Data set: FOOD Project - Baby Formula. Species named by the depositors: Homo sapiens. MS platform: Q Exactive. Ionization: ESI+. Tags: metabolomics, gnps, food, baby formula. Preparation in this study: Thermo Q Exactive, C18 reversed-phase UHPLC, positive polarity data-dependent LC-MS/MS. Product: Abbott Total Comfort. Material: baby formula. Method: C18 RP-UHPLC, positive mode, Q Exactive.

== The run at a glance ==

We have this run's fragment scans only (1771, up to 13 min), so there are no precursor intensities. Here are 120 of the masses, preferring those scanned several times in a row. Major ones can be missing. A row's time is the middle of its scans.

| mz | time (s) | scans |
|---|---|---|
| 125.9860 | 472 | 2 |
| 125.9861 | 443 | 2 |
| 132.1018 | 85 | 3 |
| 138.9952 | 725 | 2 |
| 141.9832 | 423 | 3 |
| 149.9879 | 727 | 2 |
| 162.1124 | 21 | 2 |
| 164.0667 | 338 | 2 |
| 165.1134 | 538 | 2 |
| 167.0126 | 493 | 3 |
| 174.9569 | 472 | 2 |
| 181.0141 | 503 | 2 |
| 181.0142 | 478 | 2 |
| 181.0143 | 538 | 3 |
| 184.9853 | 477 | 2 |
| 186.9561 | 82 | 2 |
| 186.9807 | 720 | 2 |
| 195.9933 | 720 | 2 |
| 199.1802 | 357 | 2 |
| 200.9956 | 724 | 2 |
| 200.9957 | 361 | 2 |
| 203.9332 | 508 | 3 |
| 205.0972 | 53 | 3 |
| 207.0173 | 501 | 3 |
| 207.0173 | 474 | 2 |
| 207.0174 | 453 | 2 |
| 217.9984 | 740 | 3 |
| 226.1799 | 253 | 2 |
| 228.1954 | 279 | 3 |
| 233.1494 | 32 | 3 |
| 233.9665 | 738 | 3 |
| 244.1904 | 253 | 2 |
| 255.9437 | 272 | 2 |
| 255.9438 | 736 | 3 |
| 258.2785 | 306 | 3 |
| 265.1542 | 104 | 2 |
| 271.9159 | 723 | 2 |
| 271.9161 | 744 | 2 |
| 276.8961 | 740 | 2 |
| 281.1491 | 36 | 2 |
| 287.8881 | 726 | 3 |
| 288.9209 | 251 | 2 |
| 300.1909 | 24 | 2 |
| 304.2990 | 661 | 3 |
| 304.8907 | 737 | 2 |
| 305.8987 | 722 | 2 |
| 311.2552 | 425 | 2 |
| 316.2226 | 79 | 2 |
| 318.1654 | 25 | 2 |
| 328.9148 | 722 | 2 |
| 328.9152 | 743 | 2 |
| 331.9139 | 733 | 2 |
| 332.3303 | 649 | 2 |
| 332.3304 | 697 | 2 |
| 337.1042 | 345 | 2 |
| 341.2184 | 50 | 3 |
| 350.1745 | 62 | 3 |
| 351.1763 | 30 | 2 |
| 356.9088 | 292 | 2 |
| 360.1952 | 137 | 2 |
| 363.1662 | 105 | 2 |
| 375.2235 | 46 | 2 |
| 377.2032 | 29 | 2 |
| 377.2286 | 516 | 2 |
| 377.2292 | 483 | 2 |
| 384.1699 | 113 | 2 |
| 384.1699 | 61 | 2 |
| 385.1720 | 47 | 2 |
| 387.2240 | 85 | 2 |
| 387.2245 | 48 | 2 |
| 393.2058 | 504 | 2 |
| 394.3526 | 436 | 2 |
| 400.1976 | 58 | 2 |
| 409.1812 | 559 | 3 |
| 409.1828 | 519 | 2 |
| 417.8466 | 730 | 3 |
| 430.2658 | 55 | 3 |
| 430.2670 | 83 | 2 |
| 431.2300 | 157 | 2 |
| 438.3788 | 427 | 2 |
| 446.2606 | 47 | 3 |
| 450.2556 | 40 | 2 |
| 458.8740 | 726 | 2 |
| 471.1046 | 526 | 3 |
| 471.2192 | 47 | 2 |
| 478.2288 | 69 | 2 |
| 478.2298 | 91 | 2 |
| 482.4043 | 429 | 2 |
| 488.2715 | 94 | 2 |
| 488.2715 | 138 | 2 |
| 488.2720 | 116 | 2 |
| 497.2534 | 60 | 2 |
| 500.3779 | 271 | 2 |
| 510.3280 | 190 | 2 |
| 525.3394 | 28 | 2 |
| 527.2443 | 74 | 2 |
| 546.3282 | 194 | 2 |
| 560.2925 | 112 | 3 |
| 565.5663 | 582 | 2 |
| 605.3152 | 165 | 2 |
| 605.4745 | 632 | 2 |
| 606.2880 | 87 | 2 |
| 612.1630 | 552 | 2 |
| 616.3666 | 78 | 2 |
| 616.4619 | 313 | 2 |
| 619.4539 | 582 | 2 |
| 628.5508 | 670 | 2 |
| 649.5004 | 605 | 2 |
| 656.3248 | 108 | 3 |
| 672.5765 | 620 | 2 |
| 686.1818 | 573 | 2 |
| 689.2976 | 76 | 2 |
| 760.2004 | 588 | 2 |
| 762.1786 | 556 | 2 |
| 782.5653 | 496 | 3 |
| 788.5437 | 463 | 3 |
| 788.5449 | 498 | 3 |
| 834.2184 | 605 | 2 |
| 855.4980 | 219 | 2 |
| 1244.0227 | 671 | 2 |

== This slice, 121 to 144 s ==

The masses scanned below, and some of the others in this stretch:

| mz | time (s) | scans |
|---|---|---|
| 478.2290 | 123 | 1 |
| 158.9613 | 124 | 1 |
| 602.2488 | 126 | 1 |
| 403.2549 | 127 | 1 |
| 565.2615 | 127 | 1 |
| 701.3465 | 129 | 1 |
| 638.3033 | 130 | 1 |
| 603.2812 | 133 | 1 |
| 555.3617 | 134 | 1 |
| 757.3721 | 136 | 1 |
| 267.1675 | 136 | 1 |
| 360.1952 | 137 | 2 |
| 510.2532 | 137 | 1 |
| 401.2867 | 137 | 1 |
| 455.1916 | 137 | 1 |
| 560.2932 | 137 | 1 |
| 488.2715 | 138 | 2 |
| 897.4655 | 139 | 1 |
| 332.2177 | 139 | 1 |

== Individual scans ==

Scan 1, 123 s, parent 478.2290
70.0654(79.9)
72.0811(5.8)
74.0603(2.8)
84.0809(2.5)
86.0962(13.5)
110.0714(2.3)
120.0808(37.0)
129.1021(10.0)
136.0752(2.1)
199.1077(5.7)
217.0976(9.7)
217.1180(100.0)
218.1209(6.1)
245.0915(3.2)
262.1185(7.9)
Composition C22H32N5O7+; not identified further. Confidence 1.00. Class: Polypeptides.
Peaks: 262.1185: C13H16N3O3+; 217.1180: C9H17N2O4+; 217.0976: C12H13N2O2+; 199.1077: C9H15N2O3+; 129.1021: C6H13N2O+; 120.0808: C8H10N+; 86.0962: C5H12N+; 72.0811: C4H10N+; 70.0654: C4H8N+

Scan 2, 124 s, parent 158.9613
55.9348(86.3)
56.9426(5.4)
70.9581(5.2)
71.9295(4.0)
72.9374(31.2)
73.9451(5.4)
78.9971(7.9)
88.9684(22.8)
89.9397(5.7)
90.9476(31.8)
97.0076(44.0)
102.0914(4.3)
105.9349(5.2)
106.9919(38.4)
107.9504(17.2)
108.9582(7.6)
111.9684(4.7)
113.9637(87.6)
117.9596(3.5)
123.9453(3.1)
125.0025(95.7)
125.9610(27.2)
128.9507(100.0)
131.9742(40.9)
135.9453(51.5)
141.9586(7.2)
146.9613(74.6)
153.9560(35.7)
Likely inorganic or metal-containing ion. Confidence 0.80.

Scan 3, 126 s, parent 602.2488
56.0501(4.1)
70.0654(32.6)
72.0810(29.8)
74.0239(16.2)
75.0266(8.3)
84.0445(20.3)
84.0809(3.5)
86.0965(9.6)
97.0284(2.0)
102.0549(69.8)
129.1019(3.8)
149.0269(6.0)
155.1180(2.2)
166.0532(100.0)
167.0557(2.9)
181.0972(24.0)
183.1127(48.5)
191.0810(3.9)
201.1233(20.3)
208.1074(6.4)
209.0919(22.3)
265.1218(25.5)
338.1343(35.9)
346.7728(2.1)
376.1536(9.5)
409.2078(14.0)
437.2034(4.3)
By mass alone: 102.0549 C4H8NO2+, 86.0965 C5H12N+, 84.0445 C4H6NO+, 74.0239 C2H4NO2+, 72.0810 C4H10N+, 70.0654 C4H8N+. Ranked ion formulas (unconfirmed): C33H36N3O8+, score 0.14. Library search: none.

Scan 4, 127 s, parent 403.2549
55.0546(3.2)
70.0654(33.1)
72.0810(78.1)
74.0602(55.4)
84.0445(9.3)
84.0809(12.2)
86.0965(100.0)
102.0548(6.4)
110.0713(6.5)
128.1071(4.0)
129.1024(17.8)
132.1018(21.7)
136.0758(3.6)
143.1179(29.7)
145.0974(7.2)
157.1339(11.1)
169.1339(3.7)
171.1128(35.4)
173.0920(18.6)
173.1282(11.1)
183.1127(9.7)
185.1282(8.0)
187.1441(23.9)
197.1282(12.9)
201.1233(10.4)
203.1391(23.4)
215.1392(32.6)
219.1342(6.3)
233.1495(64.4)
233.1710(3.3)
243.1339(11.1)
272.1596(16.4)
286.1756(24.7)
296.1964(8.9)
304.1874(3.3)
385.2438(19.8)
Likely formula C18H34N4O6 ([M+H]+, ion C18H35N4O6+). Confidence 0.99.
Peaks: 385.2438: C18H33N4O5+ (loss of H2O); 296.1964: C15H26N3O3+; 286.1756: C13H24N3O4+; 272.1596: C12H22N3O4+; 243.1339: C11H19N2O4+; 233.1495: C10H21N2O4+; 219.1342: C9H19N2O4+; 215.1392: C10H19N2O3+; 203.1391: C9H19N2O3+; 201.1233: C9H17N2O3+; 197.1282: C10H17N2O2+; 187.1441: C9H19N2O2+; 185.1282: C9H17N2O2+; 183.1127: C9H15N2O2+; 173.1282: C8H17N2O2+; 173.0920: C7H13N2O3+; 171.1128: C8H15N2O2+; 157.1339: C8H17N2O+; 145.0974: C6H13N2O2+; 143.1179: C7H15N2O+; 132.1018: C6H14NO2+; 129.1024: C6H13N2O+; 128.1071: C7H14NO+; 110.0713: C5H8N3+; 102.0548: C4H8NO2+; 86.0965: C5H12N+; 84.0809: C5H10N+; 84.0445: C4H6NO+; 74.0602: C3H8NO+; 72.0810: C4H10N+; 70.0654: C4H8N+

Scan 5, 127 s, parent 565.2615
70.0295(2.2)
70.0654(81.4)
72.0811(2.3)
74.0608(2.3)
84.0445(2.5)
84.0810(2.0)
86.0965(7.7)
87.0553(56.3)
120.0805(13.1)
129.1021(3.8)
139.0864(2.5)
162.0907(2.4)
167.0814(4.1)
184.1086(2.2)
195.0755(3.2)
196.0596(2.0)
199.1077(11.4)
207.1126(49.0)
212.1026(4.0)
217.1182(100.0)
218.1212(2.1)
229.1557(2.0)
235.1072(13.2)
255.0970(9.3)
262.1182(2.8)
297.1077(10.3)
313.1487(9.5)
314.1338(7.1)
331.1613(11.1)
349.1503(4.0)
Likely formula C25H36N6O9 ([M+H]+, ion C25H37N6O9+). Confidence 1.00. Class: Polypeptides.
Ranked candidates for C25H36N6O9 [M+H]+: CC(O)C(NC(=O)C1CCCN1C(=O)C(CC(N)=O)NC(=O)C(Cc1ccccc1)NC(=O)C(N)CO)C(=O)O (in silico), p=19%; something else, p=81%
Peaks: 331.1613: C13H23N4O6+; 314.1338: C13H20N3O6+; 313.1487: C12H25O9+; 297.1077: C13H17N2O6+; 255.0970: C11H15N2O5+; 235.1072: C12H15N2O3+; 217.1182: C9H17N2O4+; 212.1026: C9H14N3O3+; 207.1126: C11H15N2O2+; 199.1077: C9H15N2O3+; 167.0814: C8H11N2O2+; 120.0805: C8H10N+; 87.0553: C3H7N2O+; 86.0965: C5H12N+; 70.0654: C4H8N+

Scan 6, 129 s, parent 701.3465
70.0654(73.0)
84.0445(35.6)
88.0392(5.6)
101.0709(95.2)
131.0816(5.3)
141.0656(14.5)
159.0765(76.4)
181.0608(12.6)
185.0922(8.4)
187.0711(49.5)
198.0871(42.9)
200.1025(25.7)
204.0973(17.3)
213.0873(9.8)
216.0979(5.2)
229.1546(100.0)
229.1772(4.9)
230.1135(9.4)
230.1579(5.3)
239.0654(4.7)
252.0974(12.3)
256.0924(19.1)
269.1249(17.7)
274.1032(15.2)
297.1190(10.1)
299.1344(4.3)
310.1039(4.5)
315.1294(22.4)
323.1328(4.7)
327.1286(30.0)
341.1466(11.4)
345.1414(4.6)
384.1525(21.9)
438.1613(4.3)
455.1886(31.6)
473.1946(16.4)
Tentatively CC(C)CC(NC(=O)C1CCCN1C(=O)C(C)NC(=O)C(CO)NC(=O)C(CCC(N)=O)NC(=O)C(C)NC(=O)C(N)CC(=O)O)C(=O)O or a related isomer (C29H48N8O12, [M+H]+). Confidence 0.52. Class: Polypeptides.
Peaks: 473.1946: C13H29N8O11+; 323.1328: C13H23O9+; 274.1032: C10H16N3O6+; 256.0924: C10H14N3O5+; 252.0974: C11H14N3O4+; 239.0654: C10H11N2O5+; 230.1135: C9H16N3O4+; 229.1772: C9H21N6O+; 229.1546: C11H21N2O3+; 216.0979: C8H14N3O4+; 204.0973: C7H14N3O4+; 200.1025: C8H14N3O3+; 198.0871: C8H12N3O3+; 187.0711: C7H11N2O4+; 185.0922: C8H13N2O3+; 181.0608: C8H9N2O3+; 159.0765: C6H11N2O3+; 141.0656: C6H9N2O2+; 131.0816: C5H11N2O2+; 101.0709: C4H9N2O+; 88.0392: C3H6NO2+; 84.0445: C4H6NO+; 70.0654: C4H8N+

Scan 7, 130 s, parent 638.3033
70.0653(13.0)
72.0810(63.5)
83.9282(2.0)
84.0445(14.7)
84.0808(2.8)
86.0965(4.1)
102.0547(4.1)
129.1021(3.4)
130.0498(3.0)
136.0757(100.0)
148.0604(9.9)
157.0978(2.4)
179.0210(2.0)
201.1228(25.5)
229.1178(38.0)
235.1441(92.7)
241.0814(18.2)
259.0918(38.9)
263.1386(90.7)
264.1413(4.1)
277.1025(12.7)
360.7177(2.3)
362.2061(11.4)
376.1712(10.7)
Likely formula C29H43N5O11 ([M+H]+, ion C29H44N5O11+). Confidence 0.99. Class: Carboxylic acids and derivatives.
Ranked candidates for C29H43N5O11 [M+H]+: CC(C)C(NC(=O)C(N)Cc1ccc(O)cc1)C(=O)NC(C(=O)NC(CCC(=O)O)C(=O)NC(CCC(=O)O)C(=O)O)C(C)C (in silico), p=14%; CC(C)C(NC(=O)C(N)Cc1ccc(O)cc1)C(=O)NC(CCC(=O)O)C(=O)NC(C(=O)NC(CCC(=O)O)C(=O)O)C(C)C (in silico), p=3%; something else, p=83%
Peaks: 376.1712: C15H26N3O8+; 362.2061: C19H28N3O4+; 277.1025: C10H17N2O7+; 263.1386: C14H19N2O3+; 259.0918: C10H15N2O6+; 241.0814: C10H13N2O5+; 235.1441: C13H19N2O2+; 229.1178: C10H17N2O4+; 201.1228: C9H17N2O3+; 148.0604: C5H10NO4+; 136.0757: C8H10NO+; 102.0547: C4H8NO2+; 86.0965: C5H12N+; 84.0445: C4H6NO+; 72.0810: C4H10N+; 70.0653: C4H8N+

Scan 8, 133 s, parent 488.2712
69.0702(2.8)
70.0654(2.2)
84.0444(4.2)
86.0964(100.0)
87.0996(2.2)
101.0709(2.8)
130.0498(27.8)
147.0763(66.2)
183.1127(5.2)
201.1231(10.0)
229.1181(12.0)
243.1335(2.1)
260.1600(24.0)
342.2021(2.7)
Composition C21H38N5O8+; not identified further. Confidence 1.00. Class: Polypeptides.
Peaks: 260.1600: C11H22N3O4+; 229.1181: C10H17N2O4+; 201.1231: C9H17N2O3+; 183.1127: C9H15N2O2+; 147.0763: C5H11N2O3+; 130.0498: C5H8NO3+; 86.0964: C5H12N+; 84.0444: C4H6NO+

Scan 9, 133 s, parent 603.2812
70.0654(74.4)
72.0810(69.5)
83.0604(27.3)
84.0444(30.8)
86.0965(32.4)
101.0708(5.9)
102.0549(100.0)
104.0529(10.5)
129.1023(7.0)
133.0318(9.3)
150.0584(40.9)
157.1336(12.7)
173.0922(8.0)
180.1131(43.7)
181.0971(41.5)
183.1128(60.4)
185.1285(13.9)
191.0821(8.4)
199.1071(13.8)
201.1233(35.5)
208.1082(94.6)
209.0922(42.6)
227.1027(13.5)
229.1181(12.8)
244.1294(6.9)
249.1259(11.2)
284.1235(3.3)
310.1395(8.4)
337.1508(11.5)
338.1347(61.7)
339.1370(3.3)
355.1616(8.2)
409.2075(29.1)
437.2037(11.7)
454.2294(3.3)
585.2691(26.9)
By mass alone: 173.0922 C7H13N2O3+, 157.1336 C8H17N2O+, 129.1023 C6H13N2O+, 102.0549 C4H8NO2+, 101.0708 C4H9N2O+, 86.0965 C5H12N+, 84.0444 C4H6NO+, 83.0604 C4H7N2+, 72.0810 C4H10N+, 70.0654 C4H8N+. Ranked ion formulas (unconfirmed): C33H39N4O7+, score 0.20; C25H43N6O9S+, score 0.17. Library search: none.

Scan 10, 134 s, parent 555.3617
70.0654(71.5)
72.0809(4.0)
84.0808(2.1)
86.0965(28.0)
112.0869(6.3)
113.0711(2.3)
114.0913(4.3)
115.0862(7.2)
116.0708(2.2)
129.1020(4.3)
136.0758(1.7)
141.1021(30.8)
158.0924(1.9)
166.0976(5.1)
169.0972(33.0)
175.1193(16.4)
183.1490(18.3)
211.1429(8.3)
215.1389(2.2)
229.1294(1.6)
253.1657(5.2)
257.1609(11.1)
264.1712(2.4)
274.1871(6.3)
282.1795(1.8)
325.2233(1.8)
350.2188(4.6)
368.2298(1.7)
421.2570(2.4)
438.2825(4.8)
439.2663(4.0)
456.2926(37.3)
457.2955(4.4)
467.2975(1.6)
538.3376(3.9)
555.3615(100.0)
Likely formula C25H46N8O6 ([M+H]+, ion C25H47N8O6+). Confidence 0.99. Class: Polypeptides.
Ranked candidates for C25H46N8O6 [M+H]+: CC(C)CC(NC(=O)C1CCCN1C(=O)C(C)N)C(=O)NC(CCCNC(=N)N)C(=O)NC(C(=O)O)C(C)C (in silico), p=12%; something else, p=88%
Peaks: 555.3615: C25H47N8O6+ (precursor); 456.2926: C20H38N7O5+ (loss of C5H9NO); 439.2663: C20H35N6O5+; 438.2825: C20H36N7O4+; 350.2188: C17H28N5O3+; 274.1871: C11H24N5O3+; 257.1609: C11H21N4O3+; 253.1657: C12H21N4O2+; 211.1429: C9H17N5O+•; 183.1490: C10H19N2O+; 175.1193: C6H15N4O2+; 169.0972: C8H13N2O2+; 166.0976: C8H12N3O+; 141.1021: C7H13N2O+; 129.1020: C6H13N2O+; 115.0862: C5H11N2O+; 114.0913: C6H12NO+; 112.0869: C5H10N3+; 86.0965: C5H12N+; 72.0809: C4H10N+; 70.0654: C4H8N+

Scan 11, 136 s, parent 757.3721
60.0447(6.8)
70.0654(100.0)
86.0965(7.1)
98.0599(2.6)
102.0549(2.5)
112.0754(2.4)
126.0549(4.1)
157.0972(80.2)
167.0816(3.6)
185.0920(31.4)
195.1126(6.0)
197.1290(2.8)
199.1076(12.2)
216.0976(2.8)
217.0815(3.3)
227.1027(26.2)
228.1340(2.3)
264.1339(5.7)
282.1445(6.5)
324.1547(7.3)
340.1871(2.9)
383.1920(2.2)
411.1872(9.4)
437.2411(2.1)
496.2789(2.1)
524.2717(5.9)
Likely formula C32H52N8O13 ([M+H]+, ion C32H53N8O13+). Confidence 0.76.
Peaks: 324.1547: C15H22N3O5+; 282.1445: C13H20N3O4+; 264.1339: C13H18N3O3+; 227.1027: C10H15N2O4+; 199.1076: C9H15N2O3+; 195.1126: C10H15N2O2+; 185.0920: C8H13N2O3+; 157.0972: C7H13N2O2+; 126.0549: C6H8NO2+; 86.0965: C5H12N+; 70.0654: C4H8N+; 60.0447: C2H6NO+

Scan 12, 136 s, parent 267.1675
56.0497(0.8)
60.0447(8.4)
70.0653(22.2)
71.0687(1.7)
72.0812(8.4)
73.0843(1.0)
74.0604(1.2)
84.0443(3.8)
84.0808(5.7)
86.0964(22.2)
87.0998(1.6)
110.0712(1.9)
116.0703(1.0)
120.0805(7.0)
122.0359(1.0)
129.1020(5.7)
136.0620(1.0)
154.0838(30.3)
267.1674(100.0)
Likely formula C12H24N2O3 ([M+Na]+, ion C12H24N2NaO3+). Confidence 0.94. Class: Carboxylic acids and derivatives.
Ranked candidates for C12H24N2O3 [M+Na]+: Isoleucylisoleucine, CCC(C)C(N)C(=O)NC(C(=O)O)C(C)CC, p=6%; H-Ile-Leu-OH, CCC(C)C(N)C(=O)NC(CC(C)C)C(=O)O, p=4%; Leucylleucine, CC(C)CC(N)C(=O)NC(CC(C)C)C(=O)O, p=4%; something else, p=86%
Peaks: 267.1674: C12H24N2NaO3+ (precursor); 154.0838: C6H13NNaO2+; 129.1020: C6H13N2O+; 120.0805: C8H10N+; 86.0964: C5H12N+; 84.0808: C5H10N+; 84.0443: C4H6NO+; 72.0812: C4H10N+; 70.0653: C4H8N+; 60.0447: C2H6NO+

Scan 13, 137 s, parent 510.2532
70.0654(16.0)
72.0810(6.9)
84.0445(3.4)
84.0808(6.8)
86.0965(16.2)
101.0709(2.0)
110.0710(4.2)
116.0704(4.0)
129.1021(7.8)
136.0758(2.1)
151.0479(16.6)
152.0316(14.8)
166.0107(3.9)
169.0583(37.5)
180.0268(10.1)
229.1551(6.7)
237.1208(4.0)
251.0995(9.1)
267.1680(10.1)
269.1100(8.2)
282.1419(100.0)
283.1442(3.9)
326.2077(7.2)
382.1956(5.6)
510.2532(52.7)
Likely formula C21H37N5O8 ([M+Na]+, ion C21H37N5NaO8+). Confidence 1.00.
Peaks: 510.2532: C21H37N5NaO8+ (precursor); 267.1680: C12H24N2NaO3+; 229.1551: C11H21N2O3+; 180.0268: C6H7NNaO4+; 169.0583: C5H10N2NaO3+; 152.0316: C5H7NNaO3+; 151.0479: C5H8N2NaO2+; 129.1021: C6H13N2O+; 110.0710: C5H8N3+; 86.0965: C5H12N+; 84.0808: C5H10N+; 72.0810: C4H10N+; 70.0654: C4H8N+

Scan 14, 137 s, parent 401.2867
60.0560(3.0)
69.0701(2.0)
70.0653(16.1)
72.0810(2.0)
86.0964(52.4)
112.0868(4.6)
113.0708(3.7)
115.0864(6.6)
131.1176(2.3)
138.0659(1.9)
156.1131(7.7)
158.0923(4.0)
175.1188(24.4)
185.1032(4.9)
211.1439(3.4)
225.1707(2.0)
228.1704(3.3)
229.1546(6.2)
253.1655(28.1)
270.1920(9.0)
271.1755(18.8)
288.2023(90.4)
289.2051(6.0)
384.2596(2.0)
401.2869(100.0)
Tentatively Ile-Arg-Leu, CCC(C)C(N)C(=O)NC(CCCN=C(N)N)C(=O)NC(CC(C)C)C(=O)O or a related isomer (C18H36N6O4, [M+H]+). Confidence 0.53. Class: Polypeptides.
Peaks: 401.2869: C18H37N6O4+ (precursor); 288.2023: C12H26N5O3+; 271.1755: C12H23N4O3+; 270.1920: C12H24N5O2+; 253.1655: C12H21N4O2+; 229.1546: C11H21N2O3+; 185.1032: C7H13N4O2+; 175.1188: C6H15N4O2+; 158.0923: C6H12N3O2+; 156.1131: C7H14N3O+; 115.0864: C5H11N2O+; 113.0708: C5H9N2O+; 112.0868: C5H10N3+; 86.0964: C5H12N+; 70.0653: C4H8N+

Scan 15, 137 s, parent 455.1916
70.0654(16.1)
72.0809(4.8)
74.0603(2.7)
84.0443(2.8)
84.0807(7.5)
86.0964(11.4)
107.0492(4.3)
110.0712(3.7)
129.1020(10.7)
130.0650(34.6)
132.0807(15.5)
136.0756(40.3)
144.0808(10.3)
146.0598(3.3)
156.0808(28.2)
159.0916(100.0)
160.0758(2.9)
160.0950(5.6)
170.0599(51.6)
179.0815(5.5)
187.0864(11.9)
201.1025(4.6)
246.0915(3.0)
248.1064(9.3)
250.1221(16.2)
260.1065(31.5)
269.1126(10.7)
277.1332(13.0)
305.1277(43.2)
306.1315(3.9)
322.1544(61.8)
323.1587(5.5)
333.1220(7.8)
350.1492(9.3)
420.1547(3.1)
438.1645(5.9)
Tentatively NC(Cc1c[nH]c2ccccc12)C(=O)NC(Cc1ccc(O)cc1)C(=O)NC(CO)C(=O)O or a related isomer (C23H26N4O6, [M+H]+). Confidence 0.70. Class: Polypeptides.
Peaks: 438.1645: C23H24N3O6+ (loss of NH3); 350.1492: C20H20N3O3+; 333.1220: C20H17N2O3+; 322.1544: C19H20N3O2+; 305.1277: C19H17N2O2+; 277.1332: C18H17N2O+; 269.1126: C12H17N2O5+; 260.1065: C18H14NO+; 250.1221: C17H16NO+; 248.1064: C17H14NO+; 201.1025: C12H13N2O+; 187.0864: C11H11N2O+; 179.0815: C9H11N2O2+; 170.0599: C11H8NO+; 159.0916: C10H11N2+; 156.0808: C11H10N+; 144.0808: C10H10N+; 136.0756: C8H10NO+; 132.0807: C9H10N+; 130.0650: C9H8N+; 129.1020: C6H13N2O+; 107.0492: C7H7O+; 86.0964: C5H12N+; 84.0807: C5H10N+; 72.0809: C4H10N+; 70.0654: C4H8N+

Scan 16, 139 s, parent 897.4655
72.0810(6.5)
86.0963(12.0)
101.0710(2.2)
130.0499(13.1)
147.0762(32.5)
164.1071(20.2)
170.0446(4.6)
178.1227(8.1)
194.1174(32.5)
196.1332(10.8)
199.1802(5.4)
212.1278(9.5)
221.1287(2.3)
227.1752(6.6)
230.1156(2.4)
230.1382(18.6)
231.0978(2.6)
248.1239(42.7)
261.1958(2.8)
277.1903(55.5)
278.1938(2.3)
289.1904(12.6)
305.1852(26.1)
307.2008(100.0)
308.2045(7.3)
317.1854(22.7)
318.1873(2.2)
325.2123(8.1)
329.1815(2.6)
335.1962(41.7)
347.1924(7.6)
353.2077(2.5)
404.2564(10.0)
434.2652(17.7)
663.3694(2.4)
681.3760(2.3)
By mass alone: 164.1071 C10H14NO+, 147.0762 C5H11N2O3+, 130.0499 C5H8NO3+, 86.0963 C5H12N+, 72.0810 C4H10N+. No confident formula. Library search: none.

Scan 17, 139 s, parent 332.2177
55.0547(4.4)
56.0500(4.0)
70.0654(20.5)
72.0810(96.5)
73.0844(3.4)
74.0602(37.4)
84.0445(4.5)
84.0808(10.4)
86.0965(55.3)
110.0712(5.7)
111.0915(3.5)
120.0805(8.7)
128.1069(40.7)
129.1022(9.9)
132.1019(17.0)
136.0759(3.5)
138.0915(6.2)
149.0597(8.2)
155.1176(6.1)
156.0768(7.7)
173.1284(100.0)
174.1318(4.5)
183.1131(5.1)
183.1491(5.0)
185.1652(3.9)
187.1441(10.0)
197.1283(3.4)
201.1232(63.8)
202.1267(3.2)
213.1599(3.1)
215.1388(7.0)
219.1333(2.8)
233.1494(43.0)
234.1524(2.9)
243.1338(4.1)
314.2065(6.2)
Likely formula C15H29N3O5 ([M+H]+, ion C15H30N3O5+). Confidence 0.97. Class: Polypeptides.
Ranked candidates for C15H29N3O5 [M+H]+: Leu-Thr-Val, CC(C)CC(N)C(=O)NC(C(=O)NC(C(=O)O)C(C)C)C(C)O, p=7%; Val-Thr-Leu, CC(C)CC(NC(=O)C(NC(=O)C(N)C(C)C)C(C)O)C(=O)O, p=7%; something else, p=86%
Peaks: 314.2065: C15H28N3O4+ (loss of H2O); 243.1338: C11H19N2O4+ (loss of C4H11NO); 233.1494: C10H21N2O4+ (loss of C5H9NO); 215.1388: C10H19N2O3+; 201.1232: C9H17N2O3+; 187.1441: C9H19N2O2+; 183.1491: C10H19N2O+; 183.1131: C9H15N2O2+; 173.1284: C8H17N2O2+; 156.0768: C6H10N3O2+; 155.1176: C8H15N2O+; 149.0597: C9H9O2+; 138.0915: C8H12NO+; 132.1019: C6H14NO2+; 129.1022: C6H13N2O+; 128.1069: C7H14NO+; 120.0805: C8H10N+; 110.0712: C5H8N3+; 86.0965: C5H12N+; 84.0808: C5H10N+; 84.0445: C4H6NO+; 74.0602: C3H8NO+; 72.0810: C4H10N+; 70.0654: C4H8N+; 56.0500: C3H6N+; 55.0547: C4H7+

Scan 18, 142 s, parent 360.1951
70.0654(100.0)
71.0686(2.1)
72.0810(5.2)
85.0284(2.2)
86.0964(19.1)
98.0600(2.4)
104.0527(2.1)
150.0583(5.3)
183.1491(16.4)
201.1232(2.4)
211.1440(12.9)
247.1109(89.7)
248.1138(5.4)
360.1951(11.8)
Tentatively Ile-Pro-Met, CCC(C)C(N)C(=O)N1CCCC1C(=O)NC(CCSC)C(=O)O or a related isomer (C16H29N3O4S, [M+H]+). Confidence 0.50.
Peaks: 360.1951: C16H30N3O4S+ (precursor); 247.1109: C10H19N2O3S+; 211.1440: C11H19N2O2+; 183.1491: C10H19N2O+; 150.0583: C5H12NO2S+; 86.0964: C5H12N+; 72.0810: C4H10N+; 70.0654: C4H8N+

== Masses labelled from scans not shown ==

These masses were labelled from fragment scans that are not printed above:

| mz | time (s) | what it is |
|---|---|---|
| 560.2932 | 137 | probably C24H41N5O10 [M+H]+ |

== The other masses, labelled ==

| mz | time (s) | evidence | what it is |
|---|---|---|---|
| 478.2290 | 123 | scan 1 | C22H32N5O7+ |
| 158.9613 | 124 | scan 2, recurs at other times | probably an inorganic or metal-containing ion (perhaps background, or a peak's tail) |
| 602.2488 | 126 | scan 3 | unknown |
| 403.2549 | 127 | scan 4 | probably C18H34N4O6 [M+H]+ |
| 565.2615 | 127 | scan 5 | probably C25H36N6O9 [M+H]+ |
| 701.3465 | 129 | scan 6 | tentatively CC(C)CC(NC(=O)C1CCCN1C(=O)C(C)NC(=O)C(CO)NC(=O)C(CCC(N)=O)NC(=O)C(C)NC(=O)C(N)CC(=O)O)C(=O)O or an isomer, C29H48N8O12 [M+H]+ |
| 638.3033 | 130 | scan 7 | probably C29H43N5O11 [M+H]+ |
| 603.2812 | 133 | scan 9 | unknown |
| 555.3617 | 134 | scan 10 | probably C25H46N8O6 [M+H]+ |
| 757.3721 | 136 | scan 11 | probably C32H52N8O13 [M+H]+ |
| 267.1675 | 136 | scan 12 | probably C12H24N2O3 [M+Na]+ |
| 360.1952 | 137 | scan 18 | tentatively Ile-Pro-Met or an isomer, C16H29N3O4S [M+H]+ |
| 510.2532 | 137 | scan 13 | probably C21H37N5O8 [M+Na]+ |
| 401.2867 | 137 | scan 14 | tentatively Ile-Arg-Leu or an isomer, C18H36N6O4 [M+H]+ |
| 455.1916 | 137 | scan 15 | tentatively NC(Cc1c[nH]c2ccccc12)C(=O)NC(Cc1ccc(O)cc1)C(=O)NC(CO)C(=O)O or an isomer, C23H26N4O6 [M+H]+ |
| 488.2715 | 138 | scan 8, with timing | probably [M+H]+ of the molecule that gives 510.2532 (C21H37N5O8) |
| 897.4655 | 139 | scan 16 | unknown |
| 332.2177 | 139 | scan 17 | probably C15H29N3O5 [M+H]+ |

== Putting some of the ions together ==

- At 137 s, 2 masses probably come from one molecule, C21H37N5O8: 510.2532 [M+Na]+ and 488.2715 [M+H]+.